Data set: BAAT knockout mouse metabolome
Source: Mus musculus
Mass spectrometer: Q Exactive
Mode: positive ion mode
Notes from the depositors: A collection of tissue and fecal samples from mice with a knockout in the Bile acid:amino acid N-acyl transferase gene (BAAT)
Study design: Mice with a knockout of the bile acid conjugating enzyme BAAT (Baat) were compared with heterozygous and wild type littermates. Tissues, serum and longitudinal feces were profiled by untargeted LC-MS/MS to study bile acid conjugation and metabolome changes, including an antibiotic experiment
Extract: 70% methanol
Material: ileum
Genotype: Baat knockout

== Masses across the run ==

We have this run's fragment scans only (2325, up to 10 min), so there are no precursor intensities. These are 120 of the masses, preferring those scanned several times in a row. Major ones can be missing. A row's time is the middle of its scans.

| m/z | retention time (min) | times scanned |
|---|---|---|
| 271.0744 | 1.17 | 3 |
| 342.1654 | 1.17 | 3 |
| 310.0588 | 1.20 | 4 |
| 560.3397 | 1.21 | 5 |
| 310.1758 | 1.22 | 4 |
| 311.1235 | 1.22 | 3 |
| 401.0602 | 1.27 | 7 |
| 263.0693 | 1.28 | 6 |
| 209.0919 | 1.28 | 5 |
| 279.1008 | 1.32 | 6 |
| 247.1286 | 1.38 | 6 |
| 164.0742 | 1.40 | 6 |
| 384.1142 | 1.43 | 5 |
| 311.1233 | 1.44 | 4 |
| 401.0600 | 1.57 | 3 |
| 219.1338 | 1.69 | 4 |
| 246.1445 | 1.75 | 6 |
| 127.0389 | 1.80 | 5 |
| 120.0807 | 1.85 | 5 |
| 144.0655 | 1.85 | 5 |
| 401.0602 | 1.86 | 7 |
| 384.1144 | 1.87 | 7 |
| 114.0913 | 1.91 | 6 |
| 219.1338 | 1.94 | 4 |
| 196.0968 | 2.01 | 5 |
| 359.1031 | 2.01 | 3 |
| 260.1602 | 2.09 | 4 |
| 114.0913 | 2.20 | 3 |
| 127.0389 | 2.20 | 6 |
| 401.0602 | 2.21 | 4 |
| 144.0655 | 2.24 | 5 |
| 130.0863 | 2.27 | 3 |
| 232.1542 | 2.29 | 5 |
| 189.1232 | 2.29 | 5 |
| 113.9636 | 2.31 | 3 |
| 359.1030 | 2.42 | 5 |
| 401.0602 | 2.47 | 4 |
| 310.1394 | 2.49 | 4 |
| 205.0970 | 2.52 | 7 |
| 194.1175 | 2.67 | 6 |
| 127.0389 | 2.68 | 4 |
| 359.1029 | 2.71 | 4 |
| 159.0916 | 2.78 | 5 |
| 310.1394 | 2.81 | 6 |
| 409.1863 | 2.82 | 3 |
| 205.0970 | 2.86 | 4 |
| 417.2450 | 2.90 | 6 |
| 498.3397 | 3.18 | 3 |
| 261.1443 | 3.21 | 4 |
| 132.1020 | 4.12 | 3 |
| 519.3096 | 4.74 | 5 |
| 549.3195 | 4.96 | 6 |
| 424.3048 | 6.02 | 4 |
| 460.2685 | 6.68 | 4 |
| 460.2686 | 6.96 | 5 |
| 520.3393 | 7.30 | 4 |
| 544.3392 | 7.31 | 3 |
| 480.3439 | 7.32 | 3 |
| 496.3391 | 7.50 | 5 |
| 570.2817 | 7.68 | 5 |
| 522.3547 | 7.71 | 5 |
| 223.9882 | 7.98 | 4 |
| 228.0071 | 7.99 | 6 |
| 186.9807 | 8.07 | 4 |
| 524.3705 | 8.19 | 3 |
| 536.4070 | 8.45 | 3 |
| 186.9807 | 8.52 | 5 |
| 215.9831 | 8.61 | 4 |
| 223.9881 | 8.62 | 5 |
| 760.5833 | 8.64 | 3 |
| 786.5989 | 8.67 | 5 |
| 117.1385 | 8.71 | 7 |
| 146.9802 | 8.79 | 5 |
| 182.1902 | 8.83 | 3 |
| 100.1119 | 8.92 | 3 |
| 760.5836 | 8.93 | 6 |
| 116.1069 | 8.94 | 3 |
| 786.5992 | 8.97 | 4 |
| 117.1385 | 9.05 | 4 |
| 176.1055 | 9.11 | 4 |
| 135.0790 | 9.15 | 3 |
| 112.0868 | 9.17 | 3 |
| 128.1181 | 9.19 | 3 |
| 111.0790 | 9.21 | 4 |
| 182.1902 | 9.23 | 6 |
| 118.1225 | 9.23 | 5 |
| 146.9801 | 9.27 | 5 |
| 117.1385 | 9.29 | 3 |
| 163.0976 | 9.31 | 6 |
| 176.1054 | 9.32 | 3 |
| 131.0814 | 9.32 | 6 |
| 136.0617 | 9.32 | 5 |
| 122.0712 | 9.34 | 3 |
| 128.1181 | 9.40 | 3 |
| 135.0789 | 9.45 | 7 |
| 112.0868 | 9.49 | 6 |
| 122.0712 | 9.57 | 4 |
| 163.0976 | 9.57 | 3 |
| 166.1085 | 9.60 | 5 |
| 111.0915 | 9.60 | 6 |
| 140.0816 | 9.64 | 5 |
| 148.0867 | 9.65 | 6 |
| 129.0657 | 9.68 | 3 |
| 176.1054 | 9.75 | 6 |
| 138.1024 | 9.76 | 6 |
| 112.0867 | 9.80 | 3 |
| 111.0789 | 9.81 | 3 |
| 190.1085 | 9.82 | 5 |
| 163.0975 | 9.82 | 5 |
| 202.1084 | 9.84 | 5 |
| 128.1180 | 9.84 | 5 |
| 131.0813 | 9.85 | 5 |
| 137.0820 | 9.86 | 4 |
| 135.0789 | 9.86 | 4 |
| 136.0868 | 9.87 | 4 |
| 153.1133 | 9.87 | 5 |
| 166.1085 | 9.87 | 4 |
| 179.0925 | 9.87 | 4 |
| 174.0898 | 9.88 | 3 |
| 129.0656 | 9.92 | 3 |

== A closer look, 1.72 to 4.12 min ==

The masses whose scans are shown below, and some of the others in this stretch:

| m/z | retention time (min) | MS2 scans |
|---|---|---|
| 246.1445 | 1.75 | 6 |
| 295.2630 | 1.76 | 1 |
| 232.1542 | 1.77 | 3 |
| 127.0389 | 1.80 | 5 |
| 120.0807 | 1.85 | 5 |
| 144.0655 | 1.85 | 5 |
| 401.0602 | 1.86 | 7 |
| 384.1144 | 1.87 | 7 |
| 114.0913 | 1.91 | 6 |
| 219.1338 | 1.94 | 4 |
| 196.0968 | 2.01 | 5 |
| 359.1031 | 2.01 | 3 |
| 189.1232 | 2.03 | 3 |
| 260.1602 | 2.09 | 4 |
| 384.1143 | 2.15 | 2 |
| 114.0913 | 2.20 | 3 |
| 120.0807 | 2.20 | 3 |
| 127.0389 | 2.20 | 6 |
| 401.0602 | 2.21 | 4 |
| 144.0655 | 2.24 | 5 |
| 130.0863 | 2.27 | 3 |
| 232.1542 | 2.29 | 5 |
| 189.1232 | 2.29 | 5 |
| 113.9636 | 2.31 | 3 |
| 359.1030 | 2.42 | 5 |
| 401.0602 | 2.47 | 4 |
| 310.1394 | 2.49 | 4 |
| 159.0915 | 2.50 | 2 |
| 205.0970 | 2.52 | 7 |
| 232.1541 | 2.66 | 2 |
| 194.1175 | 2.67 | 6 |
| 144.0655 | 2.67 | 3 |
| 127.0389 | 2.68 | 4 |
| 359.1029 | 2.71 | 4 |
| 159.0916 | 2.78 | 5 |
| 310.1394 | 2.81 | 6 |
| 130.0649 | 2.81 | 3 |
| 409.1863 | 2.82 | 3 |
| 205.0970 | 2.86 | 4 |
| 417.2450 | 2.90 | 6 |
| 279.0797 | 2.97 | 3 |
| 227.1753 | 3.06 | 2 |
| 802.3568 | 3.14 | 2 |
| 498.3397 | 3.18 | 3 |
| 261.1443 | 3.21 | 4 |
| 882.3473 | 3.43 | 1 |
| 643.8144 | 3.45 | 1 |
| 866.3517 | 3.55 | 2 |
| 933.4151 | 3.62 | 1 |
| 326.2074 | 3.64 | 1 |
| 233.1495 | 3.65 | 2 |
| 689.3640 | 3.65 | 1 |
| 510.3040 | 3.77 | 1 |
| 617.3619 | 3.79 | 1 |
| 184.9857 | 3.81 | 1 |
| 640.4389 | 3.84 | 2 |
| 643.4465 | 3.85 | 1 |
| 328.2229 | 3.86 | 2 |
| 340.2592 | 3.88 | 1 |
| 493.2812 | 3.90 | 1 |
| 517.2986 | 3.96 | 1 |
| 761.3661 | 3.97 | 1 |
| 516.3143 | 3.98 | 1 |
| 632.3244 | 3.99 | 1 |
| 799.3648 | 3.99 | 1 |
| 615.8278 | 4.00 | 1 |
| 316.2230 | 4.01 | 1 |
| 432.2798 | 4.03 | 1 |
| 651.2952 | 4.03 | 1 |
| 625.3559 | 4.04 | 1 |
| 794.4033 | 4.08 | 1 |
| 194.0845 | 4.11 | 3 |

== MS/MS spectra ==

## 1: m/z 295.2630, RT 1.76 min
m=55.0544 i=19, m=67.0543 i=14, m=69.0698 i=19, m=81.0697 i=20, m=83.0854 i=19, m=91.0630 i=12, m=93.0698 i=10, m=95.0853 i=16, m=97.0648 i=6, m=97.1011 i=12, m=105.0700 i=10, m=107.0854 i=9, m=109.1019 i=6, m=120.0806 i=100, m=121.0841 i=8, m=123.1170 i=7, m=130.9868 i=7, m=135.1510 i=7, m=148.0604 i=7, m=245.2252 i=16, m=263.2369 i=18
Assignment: Mass differences fit CH4O to 263.2369. Small ions: 123.1170 C9H15+, 107.0854 C8H11+, 97.1011 C7H13+, 97.0648 C6H9O+, 95.0853 C7H11+, 93.0698 C7H9+, 83.0854 C6H11+, 81.0697 C6H9+, 69.0698 C5H9+, 67.0543 C5H7+, 55.0544 C4H7+. No confident formula. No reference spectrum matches.

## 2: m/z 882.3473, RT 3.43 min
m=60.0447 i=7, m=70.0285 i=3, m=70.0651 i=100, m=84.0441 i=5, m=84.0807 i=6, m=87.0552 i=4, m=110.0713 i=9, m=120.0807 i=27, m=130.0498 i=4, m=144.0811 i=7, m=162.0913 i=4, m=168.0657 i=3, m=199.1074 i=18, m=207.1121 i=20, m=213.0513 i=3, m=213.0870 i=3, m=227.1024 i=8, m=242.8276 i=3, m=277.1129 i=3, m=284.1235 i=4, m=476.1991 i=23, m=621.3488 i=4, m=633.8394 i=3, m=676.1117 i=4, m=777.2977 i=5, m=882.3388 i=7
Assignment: Small ions: 144.0811 C10H10N+, 120.0807 C8H10N+, 110.0713 C5H8N3+, 84.0807 C5H10N+, 70.0651 C4H8N+, 60.0447 C2H6NO+. Commonly read as 120.0807 (phenylalanine immonium), 70.0651 (proline immonium), though other structures fit. No confident formula. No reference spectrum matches.

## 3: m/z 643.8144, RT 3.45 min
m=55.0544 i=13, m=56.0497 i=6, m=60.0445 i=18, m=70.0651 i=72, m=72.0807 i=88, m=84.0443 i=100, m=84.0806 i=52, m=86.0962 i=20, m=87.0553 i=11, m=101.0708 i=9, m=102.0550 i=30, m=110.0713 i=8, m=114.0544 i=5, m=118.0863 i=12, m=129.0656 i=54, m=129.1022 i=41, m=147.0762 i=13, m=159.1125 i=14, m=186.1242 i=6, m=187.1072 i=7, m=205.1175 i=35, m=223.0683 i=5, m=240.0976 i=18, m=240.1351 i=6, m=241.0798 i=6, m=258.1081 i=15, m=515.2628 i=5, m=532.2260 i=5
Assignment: Small ions: 159.1125 C7H15N2O2+, 147.0762 C5H11N2O3+, 129.1022 C6H13N2O+, 129.0656 C5H9N2O2+, 118.0863 C5H12NO2+, 110.0713 C5H8N3+, 102.0550 C4H8NO2+, 101.0708 C4H9N2O+, 87.0553 C3H7N2O+, 86.0962 C5H12N+, 84.0806 C5H10N+, 84.0443 C4H6NO+, 72.0807 C4H10N+, 70.0651 C4H8N+, 60.0445 C2H6NO+, 56.0497 C3H6N+, 55.0544 C4H7+. Commonly read as 86.0962 (leucine or isoleucine immonium), 84.0806 (lysine or pipecolate immonium), 84.0443 (glutamate or glutamine fragment), though other structures fit. No confident formula. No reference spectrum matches.

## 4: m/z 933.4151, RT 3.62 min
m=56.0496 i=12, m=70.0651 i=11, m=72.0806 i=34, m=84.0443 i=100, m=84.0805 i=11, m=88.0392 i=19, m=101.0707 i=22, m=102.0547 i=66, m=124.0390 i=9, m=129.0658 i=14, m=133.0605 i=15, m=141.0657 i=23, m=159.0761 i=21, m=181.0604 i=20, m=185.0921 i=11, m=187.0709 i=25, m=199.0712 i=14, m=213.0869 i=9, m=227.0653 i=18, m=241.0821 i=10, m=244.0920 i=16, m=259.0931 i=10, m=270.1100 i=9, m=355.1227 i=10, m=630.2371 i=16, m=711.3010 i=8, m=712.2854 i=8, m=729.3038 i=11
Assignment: Tentative composition C37H61N10O18+. Confidence 0.65.
Annotated peaks:
56.0496: C3H6N+
70.0651: C4H8N+
72.0806: C4H10N+
84.0443: C4H6NO+
84.0805: C5H10N+
88.0392: C3H6NO2+
101.0707: C4H9N2O+
102.0547: C4H8NO2+
124.0390: C6H6NO2+
129.0658: C5H9N2O2+
133.0605: C4H9N2O3+
141.0657: C6H9N2O2+
159.0761: C6H11N2O3+
181.0604: C8H9N2O3+
185.0921: C8H13N2O3+
187.0709: C7H11N2O4+
199.0712: C8H11N2O4+
213.0869: C9H13N2O4+
227.0653: C9H11N2O5+
244.0920: C9H14N3O5+
270.1100: C12H12N7O+
712.2854: C27H46N5O17+

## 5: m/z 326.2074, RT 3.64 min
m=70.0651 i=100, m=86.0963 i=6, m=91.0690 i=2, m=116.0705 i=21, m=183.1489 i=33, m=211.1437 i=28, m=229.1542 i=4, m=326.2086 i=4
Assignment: [M+H]+ of C16H27N3O4; a weak lead is Pro-Ile-Pro, CCC(C)C(NC(=O)C1CCCN1)C(=O)N1CCCC1C(=O)O or something close to it. Confidence 0.50.
Candidates for C16H27N3O4 [M+H]+, with the chance of each:
0.39 Pro-Ile-Pro, CCC(C)C(NC(=O)C1CCCN1)C(=O)N1CCCC1C(=O)O
0.07 Pro-Leu-Pro, CC(C)CC(NC(=O)C1CCCN1)C(=O)N1CCCC1C(=O)O
0.04 Ile-Pro-Pro, CCC(C)C(N)C(=O)N1CCCC1C(=O)N1CCCC1C(=O)O
0.50 something else
Annotated peaks:
70.0651: C4H8N+
86.0963: C5H12N+
116.0705: C5H10NO2+
183.1489: C10H19N2O+ (loss of C6H9NO3)
211.1437: C11H19N2O2+ (loss of C5H9NO2)
326.2086: precursor

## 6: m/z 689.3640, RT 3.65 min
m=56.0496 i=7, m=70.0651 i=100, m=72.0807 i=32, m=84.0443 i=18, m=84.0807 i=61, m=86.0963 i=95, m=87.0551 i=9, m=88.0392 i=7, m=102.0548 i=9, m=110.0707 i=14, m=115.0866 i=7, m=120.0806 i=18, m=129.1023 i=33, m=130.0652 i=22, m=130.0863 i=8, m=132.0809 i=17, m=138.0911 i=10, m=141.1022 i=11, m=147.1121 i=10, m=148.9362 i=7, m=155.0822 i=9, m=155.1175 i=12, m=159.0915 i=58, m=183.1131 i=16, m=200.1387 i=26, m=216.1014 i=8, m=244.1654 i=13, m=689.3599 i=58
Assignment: Appears at about the same time as scan 5, and the two masses fit one molecule, C16H27N3O4, as [M+H]+ there and [2M+K]+ here. Going by this scan only: Tentative composition C32H49N8O9+. Confidence 0.87.
Annotated peaks:
56.0496: C3H6N+
70.0651: C4H8N+
72.0807: C4H10N+
84.0443: C4H6NO+
84.0807: C5H10N+
86.0963: C5H12N+
87.0551: C3H7N2O+
88.0392: C3H6NO2+
102.0548: C4H8NO2+
110.0707: C5H8N3+
115.0866: C5H11N2O+
120.0806: C8H10N+
129.1023: C6H13N2O+
130.0652: C9H8N+
130.0863: C6H12NO2+
132.0809: C9H10N+
138.0911: C8H12NO+
141.1022: C7H13N2O+
147.1121: C6H15N2O2+
155.0822: C7H11N2O2+
155.1175: C8H15N2O+
159.0915: C10H11N2+
183.1131: C9H15N2O2+
200.1387: C9H18N3O2+
216.1014: C13H14NO2+
244.1654: C11H22N3O3+
689.3599: precursor

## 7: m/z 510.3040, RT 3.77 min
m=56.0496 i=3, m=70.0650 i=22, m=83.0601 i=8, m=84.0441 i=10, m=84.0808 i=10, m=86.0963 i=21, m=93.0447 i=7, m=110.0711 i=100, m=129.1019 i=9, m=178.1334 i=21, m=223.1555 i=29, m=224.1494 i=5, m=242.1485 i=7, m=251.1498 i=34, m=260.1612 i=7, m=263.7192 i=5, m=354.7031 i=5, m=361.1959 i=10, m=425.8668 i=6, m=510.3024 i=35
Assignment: C23H40N7O6+; most likely C23H39N7O6 as [M+H]+. No structure assigned. Confidence 0.73.
Annotated peaks:
70.0650: C4H8N+
83.0601: C4H7N2+
84.0441: C4H6NO+
84.0808: C5H10N+
86.0963: C5H12N+
93.0447: C5H5N2+
110.0711: C5H8N3+
129.1019: C6H13N2O+
178.1334: C10H16N3+
223.1555: C11H19N4O+
251.1498: C12H19N4O2+
510.3024: precursor

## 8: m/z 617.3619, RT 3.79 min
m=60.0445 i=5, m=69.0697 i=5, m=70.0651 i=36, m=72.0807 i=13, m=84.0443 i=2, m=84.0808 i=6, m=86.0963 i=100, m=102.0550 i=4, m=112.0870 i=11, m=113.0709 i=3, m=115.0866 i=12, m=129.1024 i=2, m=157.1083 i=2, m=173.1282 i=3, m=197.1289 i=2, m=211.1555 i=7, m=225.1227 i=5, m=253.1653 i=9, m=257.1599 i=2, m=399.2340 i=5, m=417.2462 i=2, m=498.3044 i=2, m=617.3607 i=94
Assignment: C26H49N8O9+; most likely C26H48N8O9 as [M+H]+. No structure assigned. Confidence 0.77.
Annotated peaks:
60.0445: C2H6NO+
69.0697: C5H9+
70.0651: C4H8N+
72.0807: C4H10N+
84.0808: C5H10N+
86.0963: C5H12N+
112.0870: C5H10N3+
115.0866: C5H11N2O+
211.1555: C10H19N4O+
225.1227: C11H17N2O3+
617.3607: precursor

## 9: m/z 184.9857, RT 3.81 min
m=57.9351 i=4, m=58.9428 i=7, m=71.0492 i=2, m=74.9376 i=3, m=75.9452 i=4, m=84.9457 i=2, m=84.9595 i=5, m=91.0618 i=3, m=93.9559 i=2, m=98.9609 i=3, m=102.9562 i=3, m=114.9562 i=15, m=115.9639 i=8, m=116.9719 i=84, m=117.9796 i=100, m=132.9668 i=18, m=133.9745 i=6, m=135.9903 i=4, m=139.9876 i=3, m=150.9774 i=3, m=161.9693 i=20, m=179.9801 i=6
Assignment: Likely inorganic or metal-containing ion. Confidence 0.80.

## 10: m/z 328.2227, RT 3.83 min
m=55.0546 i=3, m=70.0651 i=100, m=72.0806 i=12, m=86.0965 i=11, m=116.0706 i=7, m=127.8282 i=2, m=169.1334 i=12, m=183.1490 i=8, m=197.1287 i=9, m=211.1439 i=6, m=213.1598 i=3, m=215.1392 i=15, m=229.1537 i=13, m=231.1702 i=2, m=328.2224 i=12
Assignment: C16H30N3O4+; most likely C16H29N3O4 as [M+H]+. No structure assigned. Confidence 0.98.
Candidates for C16H29N3O4 [M+H]+, with the chance of each:
0.28 Ile-Pro-Val, CCC(C)C(N)C(=O)N1CCCC1C(=O)NC(C(=O)O)C(C)C
0.10 Leu-Pro-Val, CC(C)CC(N)C(=O)N1CCCC1C(=O)NC(C(=O)O)C(C)C
0.03 CCC(C)C(NC(=O)C1CCCN1C(=O)C(N)C(C)C)C(=O)O
0.59 something else
Annotated peaks:
70.0651: C4H8N+
72.0806: C4H10N+
86.0965: C5H12N+
116.0706: C5H10NO2+
169.1334: C9H17N2O+ (loss of C7H13NO3)
183.1490: C10H19N2O+ (loss of C6H11NO3)
197.1287: C10H17N2O2+ (loss of C6H13NO2)
211.1439: C11H19N2O2+ (loss of C5H11NO2)
215.1392: C10H19N2O3+ (loss of C6H11NO)
229.1537: C11H21N2O3+ (loss of C5H9NO)
328.2224: precursor

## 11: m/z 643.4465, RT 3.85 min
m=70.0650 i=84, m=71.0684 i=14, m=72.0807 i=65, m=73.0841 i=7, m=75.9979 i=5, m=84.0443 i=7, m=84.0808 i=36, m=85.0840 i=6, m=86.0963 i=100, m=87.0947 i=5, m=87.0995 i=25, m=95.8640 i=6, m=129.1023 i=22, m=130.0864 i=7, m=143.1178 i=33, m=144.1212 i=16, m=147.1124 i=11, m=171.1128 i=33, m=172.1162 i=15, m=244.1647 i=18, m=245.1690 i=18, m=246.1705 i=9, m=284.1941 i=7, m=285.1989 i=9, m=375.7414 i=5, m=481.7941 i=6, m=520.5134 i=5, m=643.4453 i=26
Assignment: Small ions: 171.1128 C8H15N2O2+, 147.1124 C6H15N2O2+, 143.1178 C7H15N2O+, 130.0864 C6H12NO2+, 129.1023 C6H13N2O+, 86.0963 C5H12N+, 84.0808 C5H10N+, 84.0443 C4H6NO+, 72.0807 C4H10N+, 70.0650 C4H8N+. Commonly read as 86.0963 (leucine or isoleucine immonium), 84.0808 (lysine or pipecolate immonium), 70.0650 (proline immonium), though other structures fit. No confident formula. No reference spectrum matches.

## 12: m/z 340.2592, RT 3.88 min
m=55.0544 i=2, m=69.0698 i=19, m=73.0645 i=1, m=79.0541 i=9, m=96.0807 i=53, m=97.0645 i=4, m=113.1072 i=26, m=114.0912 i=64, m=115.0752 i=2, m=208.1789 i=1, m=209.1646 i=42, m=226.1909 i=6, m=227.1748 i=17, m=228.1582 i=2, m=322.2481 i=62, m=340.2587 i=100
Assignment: Likely O=C1CCCCCNC(=O)CCCCCNC(=O)CCCCCN1 (C18H33N3O3, [M+H]+). Confidence 0.75. Class: Lactams.
Candidates for C18H33N3O3 [M+H]+, with the chance of each:
0.75 O=C1CCCCCNC(=O)CCCCCNC(=O)CCCCCN1
0.25 something else
Annotated peaks:
69.0698: C5H9+
79.0541: C6H7+
96.0807: C6H10N+
97.0645: C6H9O+
113.1072: C6H13N2+
114.0912: C6H12NO+
209.1646: C12H21N2O+ (loss of C6H13NO2)
226.1909: C12H24N3O+ (loss of C6H10O2)
227.1748: C12H23N2O2+ (loss of C6H11NO)
322.2481: C18H32N3O2+ (loss of H2O)
340.2587: precursor

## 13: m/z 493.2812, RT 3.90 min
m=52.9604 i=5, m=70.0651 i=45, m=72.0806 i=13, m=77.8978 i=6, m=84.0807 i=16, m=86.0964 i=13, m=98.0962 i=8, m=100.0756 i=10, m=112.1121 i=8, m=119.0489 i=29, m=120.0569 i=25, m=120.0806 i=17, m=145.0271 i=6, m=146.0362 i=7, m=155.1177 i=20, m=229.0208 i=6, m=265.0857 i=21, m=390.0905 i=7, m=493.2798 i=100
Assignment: Tentative composition C28H37N4O4+. Confidence 0.55.
Candidates for C28H36N4O4 [M+H]+, with the chance of each:
0.18 O=C1C2c3cc(ccc3OC2c2ccc(O)cc2)C2CC(O)=NCCCN1CCCCNCCCN2
0.14 O=C1CC2NCCCNCCCCN(CCCN1)C(=O)C=Cc1ccc(O)c(c1)Oc1ccc2cc1
0.04 O=C1CC2NCCCNCCCCN(CCCN1)C(=O)C1c3c(cccc32)OC1c1ccc(O)cc1
0.64 something else
Annotated peaks:
70.0651: C4H8N+
72.0806: C4H10N+
84.0807: C5H10N+
86.0964: C5H12N+
98.0962: C6H12N+
100.0756: C5H10NO+
112.1121: C7H14N+
119.0489: C8H7O+
120.0569: C8H8O+•
120.0806: C8H10N+
146.0362: C9H6O2+•
155.1177: C8H15N2O+
265.0857: C17H13O3+
493.2798: precursor

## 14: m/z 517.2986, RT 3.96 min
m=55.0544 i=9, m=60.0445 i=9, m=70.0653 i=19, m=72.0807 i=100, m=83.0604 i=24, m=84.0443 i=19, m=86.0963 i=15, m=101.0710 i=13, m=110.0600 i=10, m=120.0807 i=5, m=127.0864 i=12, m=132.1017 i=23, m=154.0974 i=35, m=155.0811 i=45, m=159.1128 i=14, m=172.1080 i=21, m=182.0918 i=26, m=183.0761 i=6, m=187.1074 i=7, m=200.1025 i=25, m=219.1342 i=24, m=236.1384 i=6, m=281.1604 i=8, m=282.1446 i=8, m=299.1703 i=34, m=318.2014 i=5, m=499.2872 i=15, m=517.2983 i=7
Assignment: C22H41N6O8+; most likely C22H40N6O8 as [M+H]+. No structure assigned. Confidence 0.74. Class: Carboxylic acids and derivatives.
Candidates for C22H40N6O8 [M+H]+, with the chance of each:
0.12 CC(C)CC(NC(=O)C(CO)NC(=O)C(NC(=O)C(C)NC(=O)C(N)CCC(N)=O)C(C)C)C(=O)O (in silico)
0.88 something else
Annotated peaks:
55.0544: C4H7+
60.0445: C2H6NO+
70.0653: C4H8N+
72.0807: C4H10N+
83.0604: C4H7N2+
84.0443: C4H6NO+
86.0963: C5H12N+
101.0710: C4H9N2O+
110.0600: C6H8NO+
120.0807: C8H10N+
127.0864: C6H11N2O+
132.1017: C6H14NO2+
154.0974: C7H12N3O+
155.0811: C7H11N2O2+
159.1128: C7H15N2O2+
172.1080: C7H14N3O2+
182.0918: C8H12N3O2+
183.0761: C8H11N2O3+
187.1074: C8H15N2O3+
200.1025: C8H14N3O3+
236.1384: C12H18N3O2+
282.1446: C13H20N3O4+
318.2014: C14H28N3O5+ (loss of C8H13N3O3)
499.2872: C22H39N6O7+ (loss of H2O)
517.2983: precursor

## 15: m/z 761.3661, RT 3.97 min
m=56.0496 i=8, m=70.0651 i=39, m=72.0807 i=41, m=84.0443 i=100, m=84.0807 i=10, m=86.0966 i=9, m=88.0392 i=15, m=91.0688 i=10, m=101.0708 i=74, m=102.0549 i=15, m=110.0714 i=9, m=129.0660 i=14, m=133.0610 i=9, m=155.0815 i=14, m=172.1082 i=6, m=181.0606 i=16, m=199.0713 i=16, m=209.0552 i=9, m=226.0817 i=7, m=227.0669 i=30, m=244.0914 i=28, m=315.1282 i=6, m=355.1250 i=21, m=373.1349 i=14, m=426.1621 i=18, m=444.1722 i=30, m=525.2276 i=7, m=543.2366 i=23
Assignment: Tentative composition C31H53N8O14+. Confidence 0.67.
Annotated peaks:
56.0496: C3H6N+
70.0651: C4H8N+
72.0807: C4H10N+
84.0443: C4H6NO+
84.0807: C5H10N+
86.0966: C5H12N+
88.0392: C3H6NO2+
101.0708: C4H9N2O+
102.0549: C4H8NO2+
110.0714: C5H8N3+
129.0660: C5H9N2O2+
133.0610: C4H9N2O3+
155.0815: C7H11N2O2+
172.1082: C7H14N3O2+
181.0606: C8H9N2O3+
199.0713: C8H11N2O4+
209.0552: C9H9N2O4+
226.0817: C9H12N3O4+
244.0914: C7H12N6O4+•
426.1621: C17H24N5O8+
543.2366: C17H35N8O12+

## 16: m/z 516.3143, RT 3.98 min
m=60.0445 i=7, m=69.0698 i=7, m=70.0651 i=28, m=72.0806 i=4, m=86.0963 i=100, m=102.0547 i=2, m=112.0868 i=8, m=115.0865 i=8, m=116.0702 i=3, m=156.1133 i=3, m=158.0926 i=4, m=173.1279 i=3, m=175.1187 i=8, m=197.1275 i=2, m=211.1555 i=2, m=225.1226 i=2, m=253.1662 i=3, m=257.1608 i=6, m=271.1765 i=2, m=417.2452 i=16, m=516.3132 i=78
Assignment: C22H42N7O7+; most likely C22H41N7O7 as [M+H]+. No structure assigned. Confidence 0.85.
Annotated peaks:
60.0445: C2H6NO+
69.0698: C5H9+
70.0651: C4H8N+
72.0806: C4H10N+
86.0963: C5H12N+
112.0868: C5H10N3+
115.0865: C5H11N2O+
158.0926: C6H12N3O2+
175.1187: C6H15N4O2+
257.1608: C11H21N4O3+
417.2452: C17H33N6O6+ (loss of C5H9NO)
516.3132: precursor

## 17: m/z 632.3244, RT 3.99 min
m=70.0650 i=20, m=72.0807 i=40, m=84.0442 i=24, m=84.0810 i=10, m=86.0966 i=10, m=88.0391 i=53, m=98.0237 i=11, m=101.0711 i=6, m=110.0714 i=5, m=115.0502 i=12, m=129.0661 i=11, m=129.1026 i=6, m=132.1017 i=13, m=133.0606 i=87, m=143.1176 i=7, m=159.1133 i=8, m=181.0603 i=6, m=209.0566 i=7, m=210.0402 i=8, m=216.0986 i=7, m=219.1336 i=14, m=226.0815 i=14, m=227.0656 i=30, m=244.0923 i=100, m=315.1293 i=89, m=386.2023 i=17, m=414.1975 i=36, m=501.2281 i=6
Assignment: C26H46N7O11+; most likely C26H45N7O11 as [M+H]+. No structure assigned. Confidence 0.79.
Annotated peaks:
70.0650: C4H8N+
72.0807: C4H10N+
84.0442: C4H6NO+
84.0810: C5H10N+
86.0966: C5H12N+
88.0391: C3H6NO2+
98.0237: C4H4NO2+
101.0711: C4H9N2O+
110.0714: C5H8N3+
115.0502: C4H7N2O2+
129.0661: C5H9N2O2+
129.1026: C6H13N2O+
132.1017: C6H14NO2+
133.0606: C4H9N2O3+
143.1176: C7H15N2O+
159.1133: C7H15N2O2+
181.0603: C8H9N2O3+
219.1336: C9H19N2O4+
226.0815: C9H12N3O4+
227.0656: C9H11N2O5+
244.0923: C9H14N3O5+
501.2281: C20H33N6O9+ (loss of C6H13NO2)

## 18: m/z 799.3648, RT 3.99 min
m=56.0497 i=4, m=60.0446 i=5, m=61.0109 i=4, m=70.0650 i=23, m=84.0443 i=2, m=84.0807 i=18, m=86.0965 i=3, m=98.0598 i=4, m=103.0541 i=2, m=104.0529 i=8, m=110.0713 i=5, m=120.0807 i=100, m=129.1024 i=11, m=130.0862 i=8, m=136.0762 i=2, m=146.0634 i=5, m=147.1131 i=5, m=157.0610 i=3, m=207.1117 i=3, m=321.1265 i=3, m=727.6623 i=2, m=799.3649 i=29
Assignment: Tentative composition C34H55N8O12S+. Confidence 0.54.
Candidates for C34H54N8O12S [M+H]+, with the chance of each:
0.16 CSCCC(NC(C)=O)C(=O)NC(Cc1ccccc1)C(=O)NC(CO)C(=O)NC(CO)C(=O)NC(CO)C(=O)NC(C)C(=O)NC(CCCCN)C(=O)O (in silico)
0.84 something else
Annotated peaks:
56.0497: C3H6N+
60.0446: C2H6NO+
70.0650: C4H8N+
84.0807: C5H10N+
104.0529: C4H10NS+
110.0713: C5H8N3+
120.0807: C8H10N+
129.1024: C6H13N2O+
130.0862: C6H12NO2+
146.0634: C6H12NOS+
147.1131: C6H15N2O2+
799.3649: precursor

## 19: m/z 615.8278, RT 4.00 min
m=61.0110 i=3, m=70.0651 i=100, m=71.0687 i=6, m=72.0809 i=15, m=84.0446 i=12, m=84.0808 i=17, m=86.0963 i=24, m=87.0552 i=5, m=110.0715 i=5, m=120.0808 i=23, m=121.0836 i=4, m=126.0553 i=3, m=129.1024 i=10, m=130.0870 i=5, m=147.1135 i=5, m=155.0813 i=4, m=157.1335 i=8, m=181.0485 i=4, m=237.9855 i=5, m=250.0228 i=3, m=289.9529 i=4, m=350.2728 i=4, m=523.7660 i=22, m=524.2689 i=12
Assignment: Small ions: 157.1335 C8H17N2O+, 129.1024 C6H13N2O+, 120.0808 C8H10N+, 86.0963 C5H12N+, 84.0808 C5H10N+, 84.0446 C4H6NO+, 72.0809 C4H10N+, 70.0651 C4H8N+. Commonly read as 120.0808 (phenylalanine immonium), 86.0963 (leucine or isoleucine immonium), 84.0808 (lysine or pipecolate immonium), though other structures fit. No confident formula. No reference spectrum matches.

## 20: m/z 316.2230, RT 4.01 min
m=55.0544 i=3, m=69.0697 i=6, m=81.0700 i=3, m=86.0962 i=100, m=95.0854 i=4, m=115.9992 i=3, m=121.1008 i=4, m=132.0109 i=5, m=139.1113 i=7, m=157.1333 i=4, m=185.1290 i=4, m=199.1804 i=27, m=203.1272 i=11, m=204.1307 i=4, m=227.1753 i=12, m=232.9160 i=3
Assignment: C15H30N3O4+; most likely C15H29N3O4 as [M+H]+. No structure assigned. Confidence 0.81.
Annotated peaks:
69.0697: C5H9+
86.0962: C5H12N+
95.0854: C7H11+
121.1008: C9H13+ (loss of C6H17N3O4)
139.1113: C9H15O+ (loss of C6H15N3O3)
157.1333: C8H17N2O+ (loss of C7H13NO3)
185.1290: C9H17N2O2+ (loss of C6H13NO2)
199.1804: C11H23N2O+ (loss of C4H7NO3)
203.1272: C10H19O4+ (loss of C5H11N3)
227.1753: C12H23N2O2+ (loss of C3H7NO2)

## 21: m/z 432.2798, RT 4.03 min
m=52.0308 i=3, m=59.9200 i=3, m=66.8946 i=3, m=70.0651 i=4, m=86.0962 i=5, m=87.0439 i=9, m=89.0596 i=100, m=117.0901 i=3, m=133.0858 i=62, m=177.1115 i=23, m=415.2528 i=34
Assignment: Likely Nonaethylene glycol, OCCOCCOCCOCCOCCOCCOCCOCCOCCO (C18H38O10, [M+NH4]+). Confidence 0.87. Class: Organooxygen compounds.
Candidates for C18H38O10 [M+NH4]+, with the chance of each:
0.87 Nonaethylene glycol, OCCOCCOCCOCCOCCOCCOCCOCCOCCO
0.13 something else
Annotated peaks:
87.0439: C4H7O2+
89.0596: C4H9O2+ (piece *CCOCCO)
133.0858: C6H13O3+ (piece *CCOCCOCCO)
177.1115: C8H17O4+ (piece *CCOCCOCCOCCO)
415.2528: C18H39O10+ (loss of NH3)

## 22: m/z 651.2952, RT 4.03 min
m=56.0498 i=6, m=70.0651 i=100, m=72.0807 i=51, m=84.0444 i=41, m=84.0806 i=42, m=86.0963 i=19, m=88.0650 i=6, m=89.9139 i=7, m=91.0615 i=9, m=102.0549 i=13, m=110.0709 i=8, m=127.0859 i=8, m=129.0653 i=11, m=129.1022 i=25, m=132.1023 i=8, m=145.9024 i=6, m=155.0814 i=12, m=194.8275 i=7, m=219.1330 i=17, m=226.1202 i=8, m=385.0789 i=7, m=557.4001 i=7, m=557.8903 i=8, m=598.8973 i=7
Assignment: Tentative composition C27H44N6NaO11+. Another ion of the same compound would help confirm this. Confidence 0.59.
Annotated peaks:
56.0498: C3H6N+
70.0651: C4H8N+
72.0807: C4H10N+
84.0444: C4H6NO+
84.0806: C5H10N+
86.0963: C5H12N+
102.0549: C4H8NO2+
110.0709: C5H8N3+
127.0859: C6H11N2O+
129.0653: C5H9N2O2+
129.1022: C6H13N2O+
132.1023: C6H14NO2+
155.0814: C7H11N2O2+
226.1202: C13H17NNaO+

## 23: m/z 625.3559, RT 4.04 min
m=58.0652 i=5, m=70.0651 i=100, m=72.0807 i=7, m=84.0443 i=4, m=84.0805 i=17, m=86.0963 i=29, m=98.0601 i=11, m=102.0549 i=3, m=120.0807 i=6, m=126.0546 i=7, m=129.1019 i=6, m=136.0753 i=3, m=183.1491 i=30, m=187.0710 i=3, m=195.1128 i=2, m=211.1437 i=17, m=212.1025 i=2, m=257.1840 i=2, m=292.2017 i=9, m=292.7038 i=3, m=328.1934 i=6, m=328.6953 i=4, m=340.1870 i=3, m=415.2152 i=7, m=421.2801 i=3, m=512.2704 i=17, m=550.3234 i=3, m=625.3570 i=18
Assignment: C29H49N6O9+; most likely C29H48N6O9 as [M+H]+. No structure assigned. Confidence 0.88. Class: Polypeptides.
Annotated peaks:
58.0652: C3H8N+
70.0651: C4H8N+
72.0807: C4H10N+
84.0443: C4H6NO+
84.0805: C5H10N+
86.0963: C5H12N+
98.0601: C5H8NO+
120.0807: C8H10N+
126.0546: C6H8NO2+
129.1019: C6H13N2O+
183.1491: C10H19N2O+
211.1437: C11H19N2O2+
292.2017: C16H26N3O2+
415.2152: C13H31N6O9+
512.2704: C23H38N5O8+ (loss of C6H11NO)
625.3570: precursor

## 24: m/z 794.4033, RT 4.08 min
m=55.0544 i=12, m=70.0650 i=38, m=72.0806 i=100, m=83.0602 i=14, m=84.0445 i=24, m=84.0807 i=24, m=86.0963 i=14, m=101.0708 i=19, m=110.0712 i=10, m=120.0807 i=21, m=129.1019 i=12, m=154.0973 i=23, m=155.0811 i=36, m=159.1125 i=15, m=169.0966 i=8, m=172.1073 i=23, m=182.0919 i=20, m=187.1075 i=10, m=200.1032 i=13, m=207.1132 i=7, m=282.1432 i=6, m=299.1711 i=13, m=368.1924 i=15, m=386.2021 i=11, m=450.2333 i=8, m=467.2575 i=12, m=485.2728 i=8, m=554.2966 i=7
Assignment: C35H56N9O12+; most likely C35H55N9O12 as [M+H]+. No structure assigned. Confidence 0.87.
Annotated peaks:
55.0544: C4H7+
70.0650: C4H8N+
72.0806: C4H10N+
83.0602: C4H7N2+
84.0445: C4H6NO+
84.0807: C5H10N+
86.0963: C5H12N+
101.0708: C4H9N2O+
110.0712: C5H8N3+
120.0807: C8H10N+
129.1019: C6H13N2O+
154.0973: C7H12N3O+
155.0811: C7H11N2O2+
159.1125: C7H15N2O2+
169.0966: C8H13N2O2+
172.1073: C7H14N3O2+
182.0919: C8H12N3O2+
187.1075: C8H15N2O3+
200.1032: C8H14N3O3+
207.1132: C11H15N2O2+
299.1711: C13H23N4O4+

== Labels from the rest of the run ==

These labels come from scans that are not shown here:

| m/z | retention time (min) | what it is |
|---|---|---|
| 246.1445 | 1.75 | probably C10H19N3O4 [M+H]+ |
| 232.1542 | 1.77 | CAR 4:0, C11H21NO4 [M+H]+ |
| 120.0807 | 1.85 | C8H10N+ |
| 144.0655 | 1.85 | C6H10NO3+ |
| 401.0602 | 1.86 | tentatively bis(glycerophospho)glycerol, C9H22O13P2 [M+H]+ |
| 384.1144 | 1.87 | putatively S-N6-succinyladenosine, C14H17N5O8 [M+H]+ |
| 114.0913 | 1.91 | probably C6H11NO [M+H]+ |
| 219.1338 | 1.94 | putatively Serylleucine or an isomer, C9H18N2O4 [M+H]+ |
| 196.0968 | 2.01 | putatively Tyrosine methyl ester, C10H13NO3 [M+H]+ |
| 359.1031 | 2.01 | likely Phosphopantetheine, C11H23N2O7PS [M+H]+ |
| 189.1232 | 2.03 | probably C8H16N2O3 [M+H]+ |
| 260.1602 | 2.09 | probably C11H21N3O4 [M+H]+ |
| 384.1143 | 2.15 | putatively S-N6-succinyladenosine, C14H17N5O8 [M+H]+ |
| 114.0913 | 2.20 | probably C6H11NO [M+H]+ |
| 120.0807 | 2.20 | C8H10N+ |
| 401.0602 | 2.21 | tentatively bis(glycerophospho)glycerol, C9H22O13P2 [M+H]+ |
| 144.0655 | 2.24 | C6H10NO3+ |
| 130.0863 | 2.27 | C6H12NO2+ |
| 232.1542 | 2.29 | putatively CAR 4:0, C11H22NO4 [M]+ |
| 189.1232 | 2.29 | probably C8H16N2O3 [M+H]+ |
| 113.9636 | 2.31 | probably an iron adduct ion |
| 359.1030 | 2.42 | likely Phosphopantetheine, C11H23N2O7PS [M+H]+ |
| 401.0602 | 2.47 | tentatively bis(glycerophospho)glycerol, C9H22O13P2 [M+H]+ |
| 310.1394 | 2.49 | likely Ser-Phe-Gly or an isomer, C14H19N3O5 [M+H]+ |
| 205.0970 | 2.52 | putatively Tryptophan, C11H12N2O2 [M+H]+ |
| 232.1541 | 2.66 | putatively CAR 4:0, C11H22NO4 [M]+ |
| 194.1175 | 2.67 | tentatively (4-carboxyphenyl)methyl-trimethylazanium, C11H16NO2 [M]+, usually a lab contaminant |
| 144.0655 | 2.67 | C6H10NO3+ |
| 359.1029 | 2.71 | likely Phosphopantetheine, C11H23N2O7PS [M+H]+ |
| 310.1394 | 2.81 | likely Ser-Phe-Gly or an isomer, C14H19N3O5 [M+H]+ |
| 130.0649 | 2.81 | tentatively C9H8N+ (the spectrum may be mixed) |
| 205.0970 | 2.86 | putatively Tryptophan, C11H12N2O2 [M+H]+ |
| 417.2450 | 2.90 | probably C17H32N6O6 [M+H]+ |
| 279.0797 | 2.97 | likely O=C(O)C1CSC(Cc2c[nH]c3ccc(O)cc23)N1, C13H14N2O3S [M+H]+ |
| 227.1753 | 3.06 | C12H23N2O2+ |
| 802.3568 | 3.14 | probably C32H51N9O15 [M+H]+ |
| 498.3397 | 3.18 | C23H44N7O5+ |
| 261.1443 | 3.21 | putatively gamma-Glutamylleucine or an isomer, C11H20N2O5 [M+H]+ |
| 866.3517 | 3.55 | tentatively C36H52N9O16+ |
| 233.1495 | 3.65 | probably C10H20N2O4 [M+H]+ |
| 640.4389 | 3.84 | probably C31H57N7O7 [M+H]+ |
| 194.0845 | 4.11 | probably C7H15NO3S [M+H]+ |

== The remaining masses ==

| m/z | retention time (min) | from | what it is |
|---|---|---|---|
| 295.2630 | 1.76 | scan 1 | unlabelled |
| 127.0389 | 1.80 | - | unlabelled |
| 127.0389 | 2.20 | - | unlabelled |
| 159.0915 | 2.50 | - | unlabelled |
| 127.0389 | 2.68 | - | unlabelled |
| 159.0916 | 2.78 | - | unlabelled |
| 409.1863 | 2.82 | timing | probably [2M+H]+ of the molecule that gives 205.0970 (putatively Tryptophan) |
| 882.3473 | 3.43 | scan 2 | unlabelled |
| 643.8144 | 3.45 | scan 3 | unlabelled |
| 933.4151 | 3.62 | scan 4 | tentatively C37H61N10O18+ |
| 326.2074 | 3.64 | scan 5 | tentatively Pro-Ile-Pro or an isomer, C16H27N3O4 [M+H]+ |
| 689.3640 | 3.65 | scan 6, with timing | tentatively C32H49N8O9+, though it may just be [2M+K]+ of the molecule that gives 326.2074 (tentatively Pro-Ile-Pro or an isomer) |
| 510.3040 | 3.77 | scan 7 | probably C23H39N7O6 [M+H]+ |
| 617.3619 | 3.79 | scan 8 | probably C26H48N8O9 [M+H]+ |
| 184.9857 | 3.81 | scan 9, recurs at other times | probably an inorganic or metal-containing ion (perhaps background, or a peak's tail) |
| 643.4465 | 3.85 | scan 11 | unlabelled |
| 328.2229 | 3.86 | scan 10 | probably C16H29N3O4 [M+H]+ |
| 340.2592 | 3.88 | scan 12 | likely O=C1CCCCCNC(=O)CCCCCNC(=O)CCCCCN1, C18H33N3O3 [M+H]+, usually a lab contaminant |
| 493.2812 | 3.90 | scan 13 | tentatively C28H37N4O4+ |
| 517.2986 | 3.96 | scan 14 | probably C22H40N6O8 [M+H]+ |
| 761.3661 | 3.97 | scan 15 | tentatively C31H53N8O14+ |
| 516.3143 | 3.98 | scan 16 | probably C22H41N7O7 [M+H]+ |
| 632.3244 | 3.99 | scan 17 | probably C26H45N7O11 [M+H]+ |
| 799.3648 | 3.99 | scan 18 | tentatively C34H55N8O12S+ |
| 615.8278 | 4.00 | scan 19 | unlabelled |
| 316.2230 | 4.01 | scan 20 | probably C15H29N3O4 [M+H]+ |
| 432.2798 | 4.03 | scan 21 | likely Nonaethylene glycol, C18H38O10 [M+NH4]+, usually a lab contaminant |
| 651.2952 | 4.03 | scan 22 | tentatively C27H44N6NaO11+ |
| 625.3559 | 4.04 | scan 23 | probably C29H48N6O9 [M+H]+ |
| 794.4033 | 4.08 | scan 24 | probably C35H55N9O12 [M+H]+ |

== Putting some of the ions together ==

- At 2.86 min, 2 masses probably come from one molecule, putatively Tryptophan (C11H12N2O2): 205.0970 [M+H]+ and 409.1863 [2M+H]+.